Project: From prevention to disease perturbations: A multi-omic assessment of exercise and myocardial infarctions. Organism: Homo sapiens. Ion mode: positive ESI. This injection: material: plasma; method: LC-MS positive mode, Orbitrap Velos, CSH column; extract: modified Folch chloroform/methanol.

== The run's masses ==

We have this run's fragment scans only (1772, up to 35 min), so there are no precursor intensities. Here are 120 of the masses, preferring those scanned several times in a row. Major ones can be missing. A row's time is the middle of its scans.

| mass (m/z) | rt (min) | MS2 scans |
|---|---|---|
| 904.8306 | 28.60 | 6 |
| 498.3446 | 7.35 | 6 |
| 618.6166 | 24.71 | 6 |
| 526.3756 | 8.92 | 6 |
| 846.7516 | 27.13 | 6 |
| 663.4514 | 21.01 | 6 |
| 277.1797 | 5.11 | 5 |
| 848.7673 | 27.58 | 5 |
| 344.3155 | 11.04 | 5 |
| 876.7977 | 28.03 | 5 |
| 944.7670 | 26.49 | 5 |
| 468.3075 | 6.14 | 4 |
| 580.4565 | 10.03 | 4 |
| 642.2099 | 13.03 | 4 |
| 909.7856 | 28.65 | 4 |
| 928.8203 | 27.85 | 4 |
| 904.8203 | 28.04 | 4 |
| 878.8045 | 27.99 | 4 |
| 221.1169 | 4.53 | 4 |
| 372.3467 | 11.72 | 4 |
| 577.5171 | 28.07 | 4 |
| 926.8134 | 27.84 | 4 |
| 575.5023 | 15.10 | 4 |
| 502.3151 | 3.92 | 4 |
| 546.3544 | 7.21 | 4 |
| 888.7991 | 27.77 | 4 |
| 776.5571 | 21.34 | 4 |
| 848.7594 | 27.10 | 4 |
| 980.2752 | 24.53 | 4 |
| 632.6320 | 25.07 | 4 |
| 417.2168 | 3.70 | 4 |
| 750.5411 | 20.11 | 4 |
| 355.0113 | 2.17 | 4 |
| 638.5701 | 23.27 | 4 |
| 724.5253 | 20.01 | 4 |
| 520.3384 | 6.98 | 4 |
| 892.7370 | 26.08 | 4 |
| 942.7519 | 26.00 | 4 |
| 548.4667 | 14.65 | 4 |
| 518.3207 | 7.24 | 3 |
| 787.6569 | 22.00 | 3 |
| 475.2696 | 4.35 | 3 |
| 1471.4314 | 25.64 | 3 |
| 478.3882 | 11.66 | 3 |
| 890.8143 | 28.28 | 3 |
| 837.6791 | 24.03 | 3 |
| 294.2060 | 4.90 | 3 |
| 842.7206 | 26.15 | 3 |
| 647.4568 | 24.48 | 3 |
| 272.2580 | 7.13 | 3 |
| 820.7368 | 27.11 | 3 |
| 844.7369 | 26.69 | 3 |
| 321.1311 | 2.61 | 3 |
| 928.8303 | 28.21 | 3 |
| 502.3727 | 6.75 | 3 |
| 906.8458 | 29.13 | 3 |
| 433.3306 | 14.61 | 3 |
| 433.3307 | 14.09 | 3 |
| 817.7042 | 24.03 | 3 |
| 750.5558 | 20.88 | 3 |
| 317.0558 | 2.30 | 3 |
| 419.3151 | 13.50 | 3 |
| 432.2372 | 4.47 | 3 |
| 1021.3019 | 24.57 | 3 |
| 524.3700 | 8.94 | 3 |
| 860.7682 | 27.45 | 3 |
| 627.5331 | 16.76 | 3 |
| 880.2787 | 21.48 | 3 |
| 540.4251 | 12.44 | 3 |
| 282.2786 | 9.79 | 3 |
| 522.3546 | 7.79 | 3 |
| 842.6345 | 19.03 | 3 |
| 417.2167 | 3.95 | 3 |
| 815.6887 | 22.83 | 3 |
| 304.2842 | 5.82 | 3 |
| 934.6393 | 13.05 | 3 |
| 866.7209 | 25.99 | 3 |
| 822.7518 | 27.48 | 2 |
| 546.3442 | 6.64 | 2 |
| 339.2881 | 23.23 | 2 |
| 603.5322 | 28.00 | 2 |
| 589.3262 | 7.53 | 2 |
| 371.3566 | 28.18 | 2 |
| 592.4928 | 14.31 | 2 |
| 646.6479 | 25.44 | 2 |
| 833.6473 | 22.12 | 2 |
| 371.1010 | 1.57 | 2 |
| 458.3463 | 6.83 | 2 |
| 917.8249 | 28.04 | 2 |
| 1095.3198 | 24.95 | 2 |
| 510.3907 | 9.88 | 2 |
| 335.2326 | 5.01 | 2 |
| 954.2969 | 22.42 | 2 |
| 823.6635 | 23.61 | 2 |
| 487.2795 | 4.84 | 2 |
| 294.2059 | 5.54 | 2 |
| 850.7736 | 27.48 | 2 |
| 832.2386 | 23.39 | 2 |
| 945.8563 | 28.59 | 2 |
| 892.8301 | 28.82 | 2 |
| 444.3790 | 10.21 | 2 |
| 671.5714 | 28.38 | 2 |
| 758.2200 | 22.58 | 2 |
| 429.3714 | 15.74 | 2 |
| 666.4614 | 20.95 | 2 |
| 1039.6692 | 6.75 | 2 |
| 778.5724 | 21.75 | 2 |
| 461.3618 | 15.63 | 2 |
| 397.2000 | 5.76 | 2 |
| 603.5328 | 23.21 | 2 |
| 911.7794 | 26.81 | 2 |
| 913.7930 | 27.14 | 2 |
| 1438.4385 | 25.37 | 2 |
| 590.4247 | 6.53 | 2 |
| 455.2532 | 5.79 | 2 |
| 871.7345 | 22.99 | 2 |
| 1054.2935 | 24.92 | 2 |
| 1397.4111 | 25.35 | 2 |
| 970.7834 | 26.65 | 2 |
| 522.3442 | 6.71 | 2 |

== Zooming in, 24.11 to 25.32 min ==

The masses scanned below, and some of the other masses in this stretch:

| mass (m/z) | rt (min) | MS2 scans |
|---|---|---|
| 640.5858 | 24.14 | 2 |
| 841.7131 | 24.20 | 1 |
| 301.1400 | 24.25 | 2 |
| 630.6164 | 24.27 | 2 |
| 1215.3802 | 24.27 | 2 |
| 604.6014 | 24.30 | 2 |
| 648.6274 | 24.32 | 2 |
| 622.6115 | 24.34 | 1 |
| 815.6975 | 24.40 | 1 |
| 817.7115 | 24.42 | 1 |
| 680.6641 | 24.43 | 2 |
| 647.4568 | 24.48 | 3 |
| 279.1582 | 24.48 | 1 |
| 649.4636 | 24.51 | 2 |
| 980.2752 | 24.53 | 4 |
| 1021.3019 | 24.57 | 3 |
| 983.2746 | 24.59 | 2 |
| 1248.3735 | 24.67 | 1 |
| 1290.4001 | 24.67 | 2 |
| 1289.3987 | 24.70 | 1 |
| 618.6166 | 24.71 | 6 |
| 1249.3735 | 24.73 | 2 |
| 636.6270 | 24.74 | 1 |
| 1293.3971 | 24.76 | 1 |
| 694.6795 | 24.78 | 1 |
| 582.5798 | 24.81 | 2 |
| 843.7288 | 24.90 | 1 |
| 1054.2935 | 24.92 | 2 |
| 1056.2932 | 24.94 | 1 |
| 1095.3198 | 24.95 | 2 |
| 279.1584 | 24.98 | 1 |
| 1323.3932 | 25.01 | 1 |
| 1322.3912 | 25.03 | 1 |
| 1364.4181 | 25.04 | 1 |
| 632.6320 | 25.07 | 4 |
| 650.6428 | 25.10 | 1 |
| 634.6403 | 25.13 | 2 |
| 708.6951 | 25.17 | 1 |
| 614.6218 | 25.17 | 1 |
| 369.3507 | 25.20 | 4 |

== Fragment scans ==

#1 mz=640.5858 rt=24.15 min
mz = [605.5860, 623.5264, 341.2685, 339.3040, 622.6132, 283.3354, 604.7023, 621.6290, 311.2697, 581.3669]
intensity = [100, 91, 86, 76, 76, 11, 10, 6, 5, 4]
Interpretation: Ion formula probably C39H78NO5+.

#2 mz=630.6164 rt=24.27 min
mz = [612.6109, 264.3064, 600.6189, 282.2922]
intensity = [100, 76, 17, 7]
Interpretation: Ion formula probably C42H80NO2+. A better scan would help confirm this.

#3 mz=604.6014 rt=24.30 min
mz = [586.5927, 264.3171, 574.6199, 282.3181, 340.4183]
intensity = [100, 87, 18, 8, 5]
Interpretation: Ion formula probably C40H78NO2+. A better scan would help confirm this. Some main peaks are unassigned, so the spectrum may be mixed.

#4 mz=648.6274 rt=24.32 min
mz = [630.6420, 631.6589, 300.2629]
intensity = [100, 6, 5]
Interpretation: Likely inorganic or metal-containing ion.

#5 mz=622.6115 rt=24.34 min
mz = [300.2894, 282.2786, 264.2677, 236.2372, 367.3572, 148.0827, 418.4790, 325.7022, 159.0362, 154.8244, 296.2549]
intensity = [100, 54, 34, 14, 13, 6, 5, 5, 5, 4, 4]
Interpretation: Level 3: Cer 40:1;O2 | C40H79NO3 | [M+H]+. Only the total of carbons and double bonds is known.
Peaks: 367.3572: C24H47O2+; 300.2894: C18H38NO2+; 282.2786: C18H36NO+; 264.2677: C18H34N+; 236.2372: C16H30N+

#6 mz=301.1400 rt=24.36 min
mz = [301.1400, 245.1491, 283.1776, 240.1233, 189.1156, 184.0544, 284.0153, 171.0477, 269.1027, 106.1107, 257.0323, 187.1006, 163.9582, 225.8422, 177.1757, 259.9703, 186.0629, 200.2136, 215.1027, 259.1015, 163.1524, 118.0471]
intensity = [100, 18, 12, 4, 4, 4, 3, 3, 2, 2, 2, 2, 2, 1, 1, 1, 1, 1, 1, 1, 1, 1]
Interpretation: Ion formula probably C16H22NaO4+. A better scan would help confirm this.

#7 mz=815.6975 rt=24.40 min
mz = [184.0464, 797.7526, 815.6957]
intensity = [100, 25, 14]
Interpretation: Ion formula probably C47H96N2O6P+.

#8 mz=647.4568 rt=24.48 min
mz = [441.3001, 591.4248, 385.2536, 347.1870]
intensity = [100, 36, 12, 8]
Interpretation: Composition C42H64O3P+; not identified further. A better scan would help confirm this.

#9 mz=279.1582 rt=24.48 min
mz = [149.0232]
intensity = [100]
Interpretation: C16H23O4+; most likely C16H22O4 as [M+H]+. No structure assigned. Class: Benzene and substituted derivatives. A better scan would help confirm this.
Peaks: 149.0232: C8H5O3+
Structure candidates for C16H22O4 [M+H]+, most likely first: Dibutyl phthalate, CCCCOC(=O)c1ccccc1C(=O)OCCCC, p=0.25; Diisobutyl phthalate, CC(C)COC(=O)c1ccccc1C(=O)OCC(C)C, p=0.07; Octyl hydrogen phthalate, CCCCCCCCOC(=O)c1ccccc1C(=O)O, p=0.05; none of these, p=0.63

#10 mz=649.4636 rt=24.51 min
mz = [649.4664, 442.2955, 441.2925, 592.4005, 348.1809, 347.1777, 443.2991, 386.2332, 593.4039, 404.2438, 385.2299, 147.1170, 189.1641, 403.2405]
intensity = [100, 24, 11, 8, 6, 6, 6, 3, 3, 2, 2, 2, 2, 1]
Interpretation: Ion formula probably C42H64O3P+. What was isolated is the M+2 isotope of that ion.

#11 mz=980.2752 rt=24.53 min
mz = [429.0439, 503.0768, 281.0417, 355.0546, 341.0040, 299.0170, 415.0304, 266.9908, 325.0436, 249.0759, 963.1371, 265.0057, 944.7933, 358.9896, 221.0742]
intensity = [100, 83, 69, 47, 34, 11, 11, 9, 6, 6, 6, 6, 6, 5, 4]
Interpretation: Likely siloxane background ion. A better scan would help confirm this.

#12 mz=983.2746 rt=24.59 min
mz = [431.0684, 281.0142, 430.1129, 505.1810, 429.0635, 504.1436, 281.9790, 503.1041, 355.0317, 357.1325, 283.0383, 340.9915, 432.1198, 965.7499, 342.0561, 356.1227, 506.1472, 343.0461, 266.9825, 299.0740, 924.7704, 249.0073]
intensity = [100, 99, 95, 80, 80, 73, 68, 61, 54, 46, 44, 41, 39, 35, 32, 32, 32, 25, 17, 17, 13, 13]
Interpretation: Likely siloxane background ion. A better scan would help confirm this.

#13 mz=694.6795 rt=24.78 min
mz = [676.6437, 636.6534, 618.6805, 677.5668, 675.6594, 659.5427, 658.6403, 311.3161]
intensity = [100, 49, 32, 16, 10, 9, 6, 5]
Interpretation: Likely inorganic or metal-containing ion.

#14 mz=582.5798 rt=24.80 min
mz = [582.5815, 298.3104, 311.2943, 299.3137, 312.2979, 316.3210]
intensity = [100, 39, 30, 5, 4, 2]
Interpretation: Composition C37H76NO3+; not identified further.
Peaks: 582.5815: precursor; 316.3210: C19H42NO2+; 311.2943: C20H39O2+; 298.3104: C19H40NO+

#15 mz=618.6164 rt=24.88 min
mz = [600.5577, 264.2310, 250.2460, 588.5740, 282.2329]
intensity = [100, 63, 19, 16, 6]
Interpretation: Composition C41H80NO2+; not identified further. A better scan would help confirm this. Some main peaks are unassigned, so the spectrum may be mixed.

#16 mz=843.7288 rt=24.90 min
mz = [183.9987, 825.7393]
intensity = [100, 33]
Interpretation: Ion formula probably C49H100N2O6P+. A better scan would help confirm this.

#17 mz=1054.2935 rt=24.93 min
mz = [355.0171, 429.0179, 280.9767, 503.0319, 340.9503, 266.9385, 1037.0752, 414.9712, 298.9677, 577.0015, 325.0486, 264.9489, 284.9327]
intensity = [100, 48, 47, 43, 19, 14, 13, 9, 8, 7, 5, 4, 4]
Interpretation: Likely siloxane background ion. A better scan would help confirm this.

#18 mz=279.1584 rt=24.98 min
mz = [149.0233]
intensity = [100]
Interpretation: C16H23O4+; most likely C16H22O4 as [M+H]+. No structure assigned. Class: Benzene and substituted derivatives. A better scan would help confirm this.
Peaks: 149.0233: C8H5O3+
Structure candidates for C16H22O4 [M+H]+, most likely first: Dibutyl phthalate, CCCCOC(=O)c1ccccc1C(=O)OCCCC, p=0.25; Diisobutyl phthalate, CC(C)COC(=O)c1ccccc1C(=O)OCC(C)C, p=0.06; Octyl hydrogen phthalate, CCCCCCCCOC(=O)c1ccccc1C(=O)O, p=0.05; none of these, p=0.64

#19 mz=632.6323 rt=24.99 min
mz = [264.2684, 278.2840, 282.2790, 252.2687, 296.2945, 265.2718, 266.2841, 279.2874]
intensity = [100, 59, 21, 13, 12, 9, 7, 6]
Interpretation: ceramide; Cer 42:1;O2; C42H83NO3; [M+H-H2O]+.
Peaks: 296.2945: C19H38NO+; 282.2790: C18H36NO+; 278.2840: C19H36N+; 266.2841: C18H36N+; 264.2684: C18H34N+; 252.2687: C17H34N+

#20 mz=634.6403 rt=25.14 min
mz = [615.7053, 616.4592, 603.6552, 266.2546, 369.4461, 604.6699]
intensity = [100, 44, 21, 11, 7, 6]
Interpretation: Likely inorganic or metal-containing ion.

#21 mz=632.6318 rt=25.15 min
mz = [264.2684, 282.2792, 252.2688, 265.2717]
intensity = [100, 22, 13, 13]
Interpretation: Composition C42H82NO2+; not identified further. Class: Sphingolipids.
Peaks: 282.2792: C18H36NO+; 264.2684: C18H34N+; 252.2688: C17H34N+

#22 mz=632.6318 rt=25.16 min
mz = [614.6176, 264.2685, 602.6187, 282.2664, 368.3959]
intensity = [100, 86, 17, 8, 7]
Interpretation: Ion formula probably C42H82NO2+. A better scan would help confirm this.

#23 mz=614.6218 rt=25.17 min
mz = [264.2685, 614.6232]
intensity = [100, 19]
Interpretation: Tentatively the lipid Cer 42:1;O2 (C42H83NO3, [M+H-2H2O]+).
Peaks: 614.6232: precursor; 264.2685: C18H34N+

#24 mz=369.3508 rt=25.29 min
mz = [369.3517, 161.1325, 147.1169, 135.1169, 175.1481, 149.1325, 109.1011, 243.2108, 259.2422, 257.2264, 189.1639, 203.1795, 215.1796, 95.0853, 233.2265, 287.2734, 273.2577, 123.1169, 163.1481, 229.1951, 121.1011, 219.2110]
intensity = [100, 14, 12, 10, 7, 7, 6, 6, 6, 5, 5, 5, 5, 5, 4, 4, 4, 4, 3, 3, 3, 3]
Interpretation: Composition C27H45+; not identified further. Class: Steroids and steroid derivatives.
Peaks: 369.3517: precursor; 287.2734: C21H35+ (loss of C6H10); 273.2577: C20H33+ (loss of C7H12); 259.2422: C19H31+; 257.2264: C19H29+; 243.2108: C18H27+; 233.2265: C17H29+; 229.1951: C17H25+; 219.2110: C16H27+; 215.1796: C16H23+; 203.1795: C15H23+; 189.1639: C14H21+; 175.1481: C13H19+; 163.1481: C12H19+; 161.1325: C12H17+; 149.1325: C11H17+; 147.1169: C11H15+; 135.1169: C10H15+; 123.1169: C9H15+; 121.1011: C9H13+; 109.1011: C8H13+; 95.0853: C7H11+

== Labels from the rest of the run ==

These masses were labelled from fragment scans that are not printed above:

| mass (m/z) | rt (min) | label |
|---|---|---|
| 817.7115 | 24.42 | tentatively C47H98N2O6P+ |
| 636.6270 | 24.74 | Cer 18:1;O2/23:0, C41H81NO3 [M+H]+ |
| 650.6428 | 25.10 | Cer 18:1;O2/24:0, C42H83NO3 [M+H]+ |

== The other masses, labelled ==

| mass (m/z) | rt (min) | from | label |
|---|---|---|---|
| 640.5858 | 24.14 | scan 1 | tentatively C39H78NO5+ |
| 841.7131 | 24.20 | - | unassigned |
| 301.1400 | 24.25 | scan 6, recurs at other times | tentatively C16H22NaO4+ (perhaps background, or a peak's tail) |
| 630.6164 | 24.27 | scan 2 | tentatively C42H80NO2+ |
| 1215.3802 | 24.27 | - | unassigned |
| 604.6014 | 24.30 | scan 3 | tentatively C40H78NO2+ (the spectrum may be mixed) |
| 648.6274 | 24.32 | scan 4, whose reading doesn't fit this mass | unassigned |
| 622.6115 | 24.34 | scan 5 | Cer 40:1;O2, C40H79NO3 [M+H]+ |
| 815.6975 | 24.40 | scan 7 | tentatively C47H96N2O6P+ |
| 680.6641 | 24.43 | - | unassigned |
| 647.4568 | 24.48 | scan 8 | probably C42H64O3P+ |
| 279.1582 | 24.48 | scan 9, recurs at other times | probably C16H22O4 [M+H]+ (perhaps background, or a peak's tail) |
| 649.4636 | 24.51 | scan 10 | perhaps an isotope peak of C42H64O3P+ |
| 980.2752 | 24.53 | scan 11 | probably a siloxane background ion |
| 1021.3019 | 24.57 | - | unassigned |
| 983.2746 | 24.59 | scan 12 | probably a siloxane background ion |
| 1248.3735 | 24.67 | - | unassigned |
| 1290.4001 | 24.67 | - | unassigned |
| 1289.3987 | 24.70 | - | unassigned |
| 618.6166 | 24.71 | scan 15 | probably C41H80NO2+ (the spectrum may be mixed) |
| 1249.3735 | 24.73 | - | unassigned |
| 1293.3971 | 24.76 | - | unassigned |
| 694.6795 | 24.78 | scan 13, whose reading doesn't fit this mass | unassigned |
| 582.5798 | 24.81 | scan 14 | C37H76NO3+ |
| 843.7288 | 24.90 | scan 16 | tentatively C49H100N2O6P+ |
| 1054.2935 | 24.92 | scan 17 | probably a siloxane background ion |
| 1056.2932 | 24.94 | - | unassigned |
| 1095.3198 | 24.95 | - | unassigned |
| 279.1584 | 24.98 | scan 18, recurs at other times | probably C16H22O4 [M+H]+ (perhaps background, or a peak's tail) |
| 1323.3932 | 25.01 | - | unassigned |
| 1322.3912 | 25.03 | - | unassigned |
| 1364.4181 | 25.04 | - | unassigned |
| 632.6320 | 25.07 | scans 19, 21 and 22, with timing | probably [M+H-H2O]+ of the molecule that gives 650.6428 (Cer 18:1;O2/24:0) |
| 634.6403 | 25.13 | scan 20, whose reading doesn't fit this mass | unassigned |
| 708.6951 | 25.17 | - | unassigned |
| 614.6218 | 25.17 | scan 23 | tentatively Cer 42:1;O2, C42H83NO3 [M+H-2H2O]+ |
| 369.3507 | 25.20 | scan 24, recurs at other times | C27H45+ (perhaps background, or a peak's tail) |

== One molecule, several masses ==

- At 25.10 min, 2 masses probably come from one molecule, Cer 18:1;O2/24:0 (C42H83NO3): 650.6428 [M+H]+ and 632.6320 [M+H-H2O]+.